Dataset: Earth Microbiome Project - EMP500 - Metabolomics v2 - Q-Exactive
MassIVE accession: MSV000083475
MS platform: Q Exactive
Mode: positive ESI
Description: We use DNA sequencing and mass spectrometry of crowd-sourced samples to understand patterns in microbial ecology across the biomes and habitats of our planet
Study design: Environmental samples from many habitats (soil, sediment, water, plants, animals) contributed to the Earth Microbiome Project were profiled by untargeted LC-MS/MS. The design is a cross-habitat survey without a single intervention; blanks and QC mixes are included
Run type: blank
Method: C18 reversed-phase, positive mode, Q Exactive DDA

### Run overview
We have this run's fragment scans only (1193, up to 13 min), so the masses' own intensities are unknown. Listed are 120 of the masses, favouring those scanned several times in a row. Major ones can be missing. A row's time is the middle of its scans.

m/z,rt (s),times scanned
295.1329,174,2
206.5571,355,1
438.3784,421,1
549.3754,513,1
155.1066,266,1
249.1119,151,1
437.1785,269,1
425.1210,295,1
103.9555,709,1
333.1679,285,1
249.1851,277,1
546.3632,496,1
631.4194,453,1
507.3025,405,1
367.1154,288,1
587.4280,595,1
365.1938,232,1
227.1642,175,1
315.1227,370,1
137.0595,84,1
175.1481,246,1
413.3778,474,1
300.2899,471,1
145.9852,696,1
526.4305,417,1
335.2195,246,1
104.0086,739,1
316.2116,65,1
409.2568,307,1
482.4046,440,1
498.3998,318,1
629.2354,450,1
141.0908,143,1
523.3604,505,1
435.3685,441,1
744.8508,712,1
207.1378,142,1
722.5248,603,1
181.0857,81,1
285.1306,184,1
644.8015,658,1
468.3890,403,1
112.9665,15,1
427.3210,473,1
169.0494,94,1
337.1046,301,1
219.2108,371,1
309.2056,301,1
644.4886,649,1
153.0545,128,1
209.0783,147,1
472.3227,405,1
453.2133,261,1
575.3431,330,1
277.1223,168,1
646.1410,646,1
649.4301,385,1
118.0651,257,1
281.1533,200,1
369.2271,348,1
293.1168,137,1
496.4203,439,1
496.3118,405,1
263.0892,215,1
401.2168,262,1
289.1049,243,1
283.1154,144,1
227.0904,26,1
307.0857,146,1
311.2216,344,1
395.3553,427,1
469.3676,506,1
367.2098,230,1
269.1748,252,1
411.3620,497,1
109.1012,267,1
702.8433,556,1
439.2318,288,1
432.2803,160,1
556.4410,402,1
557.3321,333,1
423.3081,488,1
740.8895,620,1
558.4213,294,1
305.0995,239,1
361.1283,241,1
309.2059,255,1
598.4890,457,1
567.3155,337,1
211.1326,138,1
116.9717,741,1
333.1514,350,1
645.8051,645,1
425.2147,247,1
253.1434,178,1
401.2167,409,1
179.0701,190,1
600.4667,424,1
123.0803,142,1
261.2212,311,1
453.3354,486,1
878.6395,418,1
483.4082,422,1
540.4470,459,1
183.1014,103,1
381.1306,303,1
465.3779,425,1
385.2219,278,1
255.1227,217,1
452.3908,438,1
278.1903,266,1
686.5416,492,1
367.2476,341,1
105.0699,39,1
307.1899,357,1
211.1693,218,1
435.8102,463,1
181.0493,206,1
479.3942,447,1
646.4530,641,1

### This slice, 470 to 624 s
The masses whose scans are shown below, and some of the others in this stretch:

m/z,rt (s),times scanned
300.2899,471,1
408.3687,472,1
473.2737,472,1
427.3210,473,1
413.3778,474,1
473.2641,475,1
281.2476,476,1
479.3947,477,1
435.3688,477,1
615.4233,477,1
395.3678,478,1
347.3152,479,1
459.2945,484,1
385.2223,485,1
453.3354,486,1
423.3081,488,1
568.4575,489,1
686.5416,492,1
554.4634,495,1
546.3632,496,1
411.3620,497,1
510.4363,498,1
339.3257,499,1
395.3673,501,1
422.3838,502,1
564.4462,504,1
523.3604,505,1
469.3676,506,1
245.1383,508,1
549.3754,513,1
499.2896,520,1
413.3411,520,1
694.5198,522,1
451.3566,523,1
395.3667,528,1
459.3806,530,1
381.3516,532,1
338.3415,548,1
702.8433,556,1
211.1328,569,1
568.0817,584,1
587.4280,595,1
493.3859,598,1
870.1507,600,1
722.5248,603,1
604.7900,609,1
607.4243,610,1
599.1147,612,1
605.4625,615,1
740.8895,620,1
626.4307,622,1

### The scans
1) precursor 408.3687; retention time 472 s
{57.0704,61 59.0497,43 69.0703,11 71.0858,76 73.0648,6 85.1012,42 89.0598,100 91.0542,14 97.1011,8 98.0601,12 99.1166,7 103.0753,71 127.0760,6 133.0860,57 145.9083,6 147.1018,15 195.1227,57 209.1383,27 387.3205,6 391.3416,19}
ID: Peaks explained: 195.1227 C8H19O5+, 103.0753 C5H11O2+, 85.1012 C6H13+, 71.0858 C5H11+, 59.0497 C3H7O+, 57.0704 C4H9+. Tentatively 1-[2-[2-[2-(2-methoxyethoxy)ethoxy]ethoxy]ethoxy]tridecane, CCCCCCCCCCCCCOCCOCCOCCOCCOC or a related isomer (C22H46O5, [M+NH4]+). Confidence 0.68.

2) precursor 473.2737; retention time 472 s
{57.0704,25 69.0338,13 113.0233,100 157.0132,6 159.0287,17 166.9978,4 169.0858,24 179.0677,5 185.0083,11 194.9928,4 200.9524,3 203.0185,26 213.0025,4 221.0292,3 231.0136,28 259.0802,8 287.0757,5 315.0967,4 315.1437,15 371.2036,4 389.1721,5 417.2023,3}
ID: Fragments: 231.0136 C8H7O8+, 203.0185 C7H7O7+, 113.0233 C5H5O3+, 57.0704 C4H9+. Ion C24H41O9+, likely [M+H]+ of C24H40O9; structure open. Confidence 0.82.
Structure candidates for C24H40O9 [M+H]+, most likely first: tetrabutyl oxolane-2,3,4,5-tetracarboxylate, CCCCOC(=O)C1OC(C(=O)OCCCC)C(C(=O)OCCCC)C1C(=O)OCCCC: 0.15; tetrakis(2-methylpropyl) oxolane-2,3,4,5-tetracarboxylate, CC(C)COC(=O)C1OC(C(=O)OCC(C)C)C(C(=O)OCC(C)C)C1C(=O)OCC(C)C: 0.13; not listed: 0.72

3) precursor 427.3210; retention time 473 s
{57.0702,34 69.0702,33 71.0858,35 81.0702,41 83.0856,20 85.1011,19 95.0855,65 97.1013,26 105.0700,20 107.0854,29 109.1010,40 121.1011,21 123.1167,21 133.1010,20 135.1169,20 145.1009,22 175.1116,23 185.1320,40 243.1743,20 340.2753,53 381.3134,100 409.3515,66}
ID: Assigned product ions: 95.0855 C7H11+, 81.0702 C6H9+. Tentative composition C28H43O3+. Confidence 0.83.

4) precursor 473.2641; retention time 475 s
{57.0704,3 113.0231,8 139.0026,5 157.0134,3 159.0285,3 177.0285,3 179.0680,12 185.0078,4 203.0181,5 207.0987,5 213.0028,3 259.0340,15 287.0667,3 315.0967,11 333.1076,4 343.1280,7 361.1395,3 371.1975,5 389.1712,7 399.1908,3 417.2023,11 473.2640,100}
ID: Fragments: 259.0340 C8H13NaO6P+, 179.0680 C8H12NaO3+. Ion C22H43NaO7P+, likely [M+Na]+ of C22H43O7P; structure open. Confidence 0.77.

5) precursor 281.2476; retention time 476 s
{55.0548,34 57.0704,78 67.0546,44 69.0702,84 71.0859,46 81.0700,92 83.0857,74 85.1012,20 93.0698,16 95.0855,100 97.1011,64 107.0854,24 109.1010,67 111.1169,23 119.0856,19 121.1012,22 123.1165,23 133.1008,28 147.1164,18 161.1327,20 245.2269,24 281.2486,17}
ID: Fragment formulas: 95.0855 C7H11+, 81.0700 C6H9+, 69.0702 C5H9+, 57.0704 C4H9+. The ion is C18H33O2+. Confidence 1.00.

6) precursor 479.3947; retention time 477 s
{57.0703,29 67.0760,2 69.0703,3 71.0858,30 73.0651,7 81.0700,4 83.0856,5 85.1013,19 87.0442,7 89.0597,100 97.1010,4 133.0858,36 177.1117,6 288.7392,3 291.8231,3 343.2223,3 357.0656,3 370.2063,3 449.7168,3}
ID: Fragments: 85.1013 C6H13+, 71.0858 C5H11+, 57.0703 C4H9+. Tentatively 3,6,9,12,15,18-Hexaoxadotriacontan-1-ol, CCCCCCCCCCCCCCOCCOCCOCCOCCOCCOCCO or a related isomer (C26H54O7, [M+H]+). Confidence 0.67.

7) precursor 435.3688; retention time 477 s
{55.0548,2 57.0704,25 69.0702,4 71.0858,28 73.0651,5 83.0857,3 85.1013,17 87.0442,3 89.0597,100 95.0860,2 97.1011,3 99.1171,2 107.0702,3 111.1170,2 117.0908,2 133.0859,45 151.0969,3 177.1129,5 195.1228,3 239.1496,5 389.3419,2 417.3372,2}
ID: Tentatively CCCCCCCCCCCCCCOCCOCCOCCOCCOCCO or a related isomer (C24H50O6, [M+H]+). Confidence 0.54.

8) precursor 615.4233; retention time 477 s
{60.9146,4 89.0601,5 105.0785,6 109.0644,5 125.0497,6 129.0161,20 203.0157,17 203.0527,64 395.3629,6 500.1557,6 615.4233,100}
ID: Tentative composition C37H59O7+. This scan alone may not settle the call. Much of the strong signal is not assigned to this ion.

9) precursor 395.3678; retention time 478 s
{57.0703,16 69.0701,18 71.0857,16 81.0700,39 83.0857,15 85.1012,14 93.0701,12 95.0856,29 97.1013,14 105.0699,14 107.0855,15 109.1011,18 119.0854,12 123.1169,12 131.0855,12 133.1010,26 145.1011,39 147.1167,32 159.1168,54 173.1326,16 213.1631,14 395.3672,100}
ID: Assigned ions: 159.1168 C12H15+, 147.1167 C11H15+, 145.1011 C11H13+, 81.0700 C6H9+. Ion C29H47+, likely [M+H-2H2O]+ of C29H50O2; structure open. Confidence 0.86.

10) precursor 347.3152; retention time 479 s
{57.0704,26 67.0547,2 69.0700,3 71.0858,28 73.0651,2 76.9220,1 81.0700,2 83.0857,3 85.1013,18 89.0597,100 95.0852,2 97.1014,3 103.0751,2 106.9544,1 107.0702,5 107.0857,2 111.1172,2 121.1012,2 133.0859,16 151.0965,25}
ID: Assigned ions: 151.0965 C6H15O4+, 107.0702 C4H11O3+, 85.1013 C6H13+, 71.0858 C5H11+, 57.0704 C4H9+. [M+H]+ of C20H42O4; probably 2-[2-(2-tetradecoxyethoxy)ethoxy]ethanol, CCCCCCCCCCCCCCOCCOCCOCCO or a near isomer. Confidence 0.71.

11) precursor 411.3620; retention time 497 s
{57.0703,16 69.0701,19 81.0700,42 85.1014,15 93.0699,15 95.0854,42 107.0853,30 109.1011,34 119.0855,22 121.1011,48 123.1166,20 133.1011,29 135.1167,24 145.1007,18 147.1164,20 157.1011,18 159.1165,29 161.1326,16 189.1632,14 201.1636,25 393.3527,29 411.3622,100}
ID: Fragments: 121.1011 C9H13+, 109.1011 C8H13+, 95.0854 C7H11+, 81.0700 C6H9+. The ion is C29H47O+. Confidence 0.99. Class: Steroids and steroid derivatives.
Structure candidates, most likely first: CCC(O)(C=CC(C)C1CCC2C3CC=C4CC(O)CCC4(C)C3CCC12C)C(C)C as [M+H-H2O]+: 0.07; 22-Dehydroclerosterol, C=C(C)C(C=CC(C)C1CCC2C3CC=C4CC(O)CCC4(C)C3CCC12C)CC as [M+H]+: 0.05; CCC(C=CC(C)C1CCC2C3CC=C4CC(O)CC(O)C4(C)C3CCC12C)C(C)C as [M+H-H2O]+: 0.05; not listed: 0.83

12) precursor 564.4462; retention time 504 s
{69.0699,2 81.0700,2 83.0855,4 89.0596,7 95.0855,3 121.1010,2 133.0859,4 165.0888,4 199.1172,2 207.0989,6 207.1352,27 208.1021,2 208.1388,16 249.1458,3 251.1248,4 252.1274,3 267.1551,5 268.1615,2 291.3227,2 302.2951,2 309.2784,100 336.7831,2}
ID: Tentatively CCCCCCCCC=CCCCCCCCC(=O)OCCOCCOCCOCCOCCOCCO or a related isomer (C30H58O8, [M+NH4]+). Confidence 0.62.

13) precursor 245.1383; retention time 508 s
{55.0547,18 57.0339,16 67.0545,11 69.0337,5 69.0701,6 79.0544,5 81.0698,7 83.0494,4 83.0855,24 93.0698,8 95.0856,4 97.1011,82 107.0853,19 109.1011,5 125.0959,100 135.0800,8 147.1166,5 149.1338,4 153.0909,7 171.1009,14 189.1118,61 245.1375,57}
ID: Assigned ions: 189.1118 C9H17O4+, 125.0959 C8H13O+, 97.1011 C7H13+, 83.0855 C6H11+. The ion is C12H21O5+. Confidence 1.00.

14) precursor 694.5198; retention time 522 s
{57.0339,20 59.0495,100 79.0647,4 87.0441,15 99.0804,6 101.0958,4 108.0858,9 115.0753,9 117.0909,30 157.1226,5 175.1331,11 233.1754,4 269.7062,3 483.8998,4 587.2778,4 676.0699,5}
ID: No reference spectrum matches. Formula candidates: C47H68NO3+, score 0.52. Assuming C47H68NO3+: fragments: 175.1331 C9H19O3+, 117.0909 C6H13O2+, 115.0753 C6H11O2+, 87.0441 C4H7O2+, 59.0495 C3H7O+, 57.0339 C3H5O+.

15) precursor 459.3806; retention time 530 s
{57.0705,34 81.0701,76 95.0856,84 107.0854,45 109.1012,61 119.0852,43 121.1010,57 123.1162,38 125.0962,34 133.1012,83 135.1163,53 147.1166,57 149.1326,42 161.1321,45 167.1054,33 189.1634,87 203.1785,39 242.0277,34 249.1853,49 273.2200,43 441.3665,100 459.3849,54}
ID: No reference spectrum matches. Formula: undetermined. Small ions: 147.1166 C11H15+, 133.1012 C10H13+, 109.1012 C8H13+, 95.0856 C7H11+, 81.0701 C6H9+.

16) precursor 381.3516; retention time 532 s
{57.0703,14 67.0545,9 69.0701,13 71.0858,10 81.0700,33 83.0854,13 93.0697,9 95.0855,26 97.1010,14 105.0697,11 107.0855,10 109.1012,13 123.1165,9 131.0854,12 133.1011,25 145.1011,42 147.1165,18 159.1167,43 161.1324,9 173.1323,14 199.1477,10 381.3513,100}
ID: Fragments: 159.1167 C12H15+, 145.1011 C11H13+, 81.0700 C6H9+. The ion is C28H45+. Confidence 0.97. Class: Steroids and steroid derivatives.

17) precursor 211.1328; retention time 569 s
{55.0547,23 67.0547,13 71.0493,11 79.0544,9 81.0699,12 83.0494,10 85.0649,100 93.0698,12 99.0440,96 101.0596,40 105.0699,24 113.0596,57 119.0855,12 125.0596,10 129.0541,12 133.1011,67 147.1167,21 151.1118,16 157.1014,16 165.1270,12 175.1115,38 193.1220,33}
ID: Fragment formulas: 175.1115 C12H15O+, 133.1011 C10H13+, 113.0596 C6H9O2+, 101.0596 C5H9O2+, 99.0440 C5H7O2+, 85.0649 C5H9O+. The ion is C12H19O3+. Confidence 1.00.

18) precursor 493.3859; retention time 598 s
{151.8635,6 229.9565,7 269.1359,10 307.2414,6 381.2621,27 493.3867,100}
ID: Peaks explained: 381.2621 C20H38NaO5+, 269.1359 C12H22NaO5+. Tentative composition C28H54NaO5+. Confidence 0.79.

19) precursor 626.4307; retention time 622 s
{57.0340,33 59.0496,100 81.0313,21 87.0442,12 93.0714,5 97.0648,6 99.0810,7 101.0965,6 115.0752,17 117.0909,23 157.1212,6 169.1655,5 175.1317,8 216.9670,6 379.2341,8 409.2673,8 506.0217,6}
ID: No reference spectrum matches. Formula: undetermined. Small ions: 117.0909 C6H13O2+, 115.0752 C6H11O2+, 87.0442 C4H7O2+, 59.0496 C3H7O+, 57.0340 C3H5O+.

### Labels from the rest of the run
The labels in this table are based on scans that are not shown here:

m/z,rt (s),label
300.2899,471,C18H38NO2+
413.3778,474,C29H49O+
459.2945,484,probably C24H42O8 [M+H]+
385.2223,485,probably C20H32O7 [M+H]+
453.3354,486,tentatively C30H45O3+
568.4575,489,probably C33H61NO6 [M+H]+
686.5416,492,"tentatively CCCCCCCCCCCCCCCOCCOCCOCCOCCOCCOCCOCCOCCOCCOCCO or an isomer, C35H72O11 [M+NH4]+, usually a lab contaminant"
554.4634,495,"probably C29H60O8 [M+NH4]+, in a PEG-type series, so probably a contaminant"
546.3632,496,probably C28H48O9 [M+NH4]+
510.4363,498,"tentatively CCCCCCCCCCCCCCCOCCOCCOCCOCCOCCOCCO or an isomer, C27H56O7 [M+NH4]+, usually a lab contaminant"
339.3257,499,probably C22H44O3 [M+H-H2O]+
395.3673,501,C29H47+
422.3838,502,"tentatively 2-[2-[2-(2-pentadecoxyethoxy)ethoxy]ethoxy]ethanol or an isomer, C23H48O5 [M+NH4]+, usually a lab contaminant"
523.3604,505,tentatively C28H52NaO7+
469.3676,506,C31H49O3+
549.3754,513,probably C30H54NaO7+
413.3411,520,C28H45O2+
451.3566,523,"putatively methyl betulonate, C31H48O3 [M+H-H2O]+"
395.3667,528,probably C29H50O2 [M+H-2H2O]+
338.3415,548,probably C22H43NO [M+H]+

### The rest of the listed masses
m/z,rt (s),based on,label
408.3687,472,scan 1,"tentatively 1-[2-[2-[2-(2-methoxyethoxy)ethoxy]ethoxy]ethoxy]tridecane or an isomer, C22H46O5 [M+NH4]+, usually a lab contaminant"
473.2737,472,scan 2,probably C24H40O9 [M+H]+
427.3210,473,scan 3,tentatively C28H43O3+
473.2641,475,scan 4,probably C22H43O7P [M+Na]+
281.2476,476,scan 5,C18H33O2+
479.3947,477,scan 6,"tentatively 3,6,9,12,15,18-Hexaoxadotriacontan-1-ol or an isomer, C26H54O7 [M+H]+, usually a lab contaminant"
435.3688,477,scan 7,"tentatively CCCCCCCCCCCCCCOCCOCCOCCOCCOCCO or an isomer, C24H50O6 [M+H]+, usually a lab contaminant"
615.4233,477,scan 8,tentatively C37H59O7+ (the spectrum may be mixed)
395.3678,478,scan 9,probably C29H50O2 [M+H-2H2O]+
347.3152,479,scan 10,"likely 2-[2-(2-tetradecoxyethoxy)ethoxy]ethanol or an isomer, C20H42O4 [M+H]+, usually a lab contaminant"
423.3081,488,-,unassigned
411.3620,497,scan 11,C29H47O+
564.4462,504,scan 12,"tentatively CCCCCCCCC=CCCCCCCCC(=O)OCCOCCOCCOCCOCCOCCO or an isomer, C30H58O8 [M+NH4]+, usually a lab contaminant"
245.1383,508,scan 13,C12H21O5+
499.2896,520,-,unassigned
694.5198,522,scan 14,unassigned
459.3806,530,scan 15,unassigned
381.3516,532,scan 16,C28H45+
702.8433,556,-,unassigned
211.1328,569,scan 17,C12H19O3+
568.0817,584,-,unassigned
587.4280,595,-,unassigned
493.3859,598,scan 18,tentatively C28H54NaO5+
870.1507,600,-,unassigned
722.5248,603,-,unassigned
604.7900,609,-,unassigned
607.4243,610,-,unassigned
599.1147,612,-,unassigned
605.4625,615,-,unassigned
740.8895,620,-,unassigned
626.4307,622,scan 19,unassigned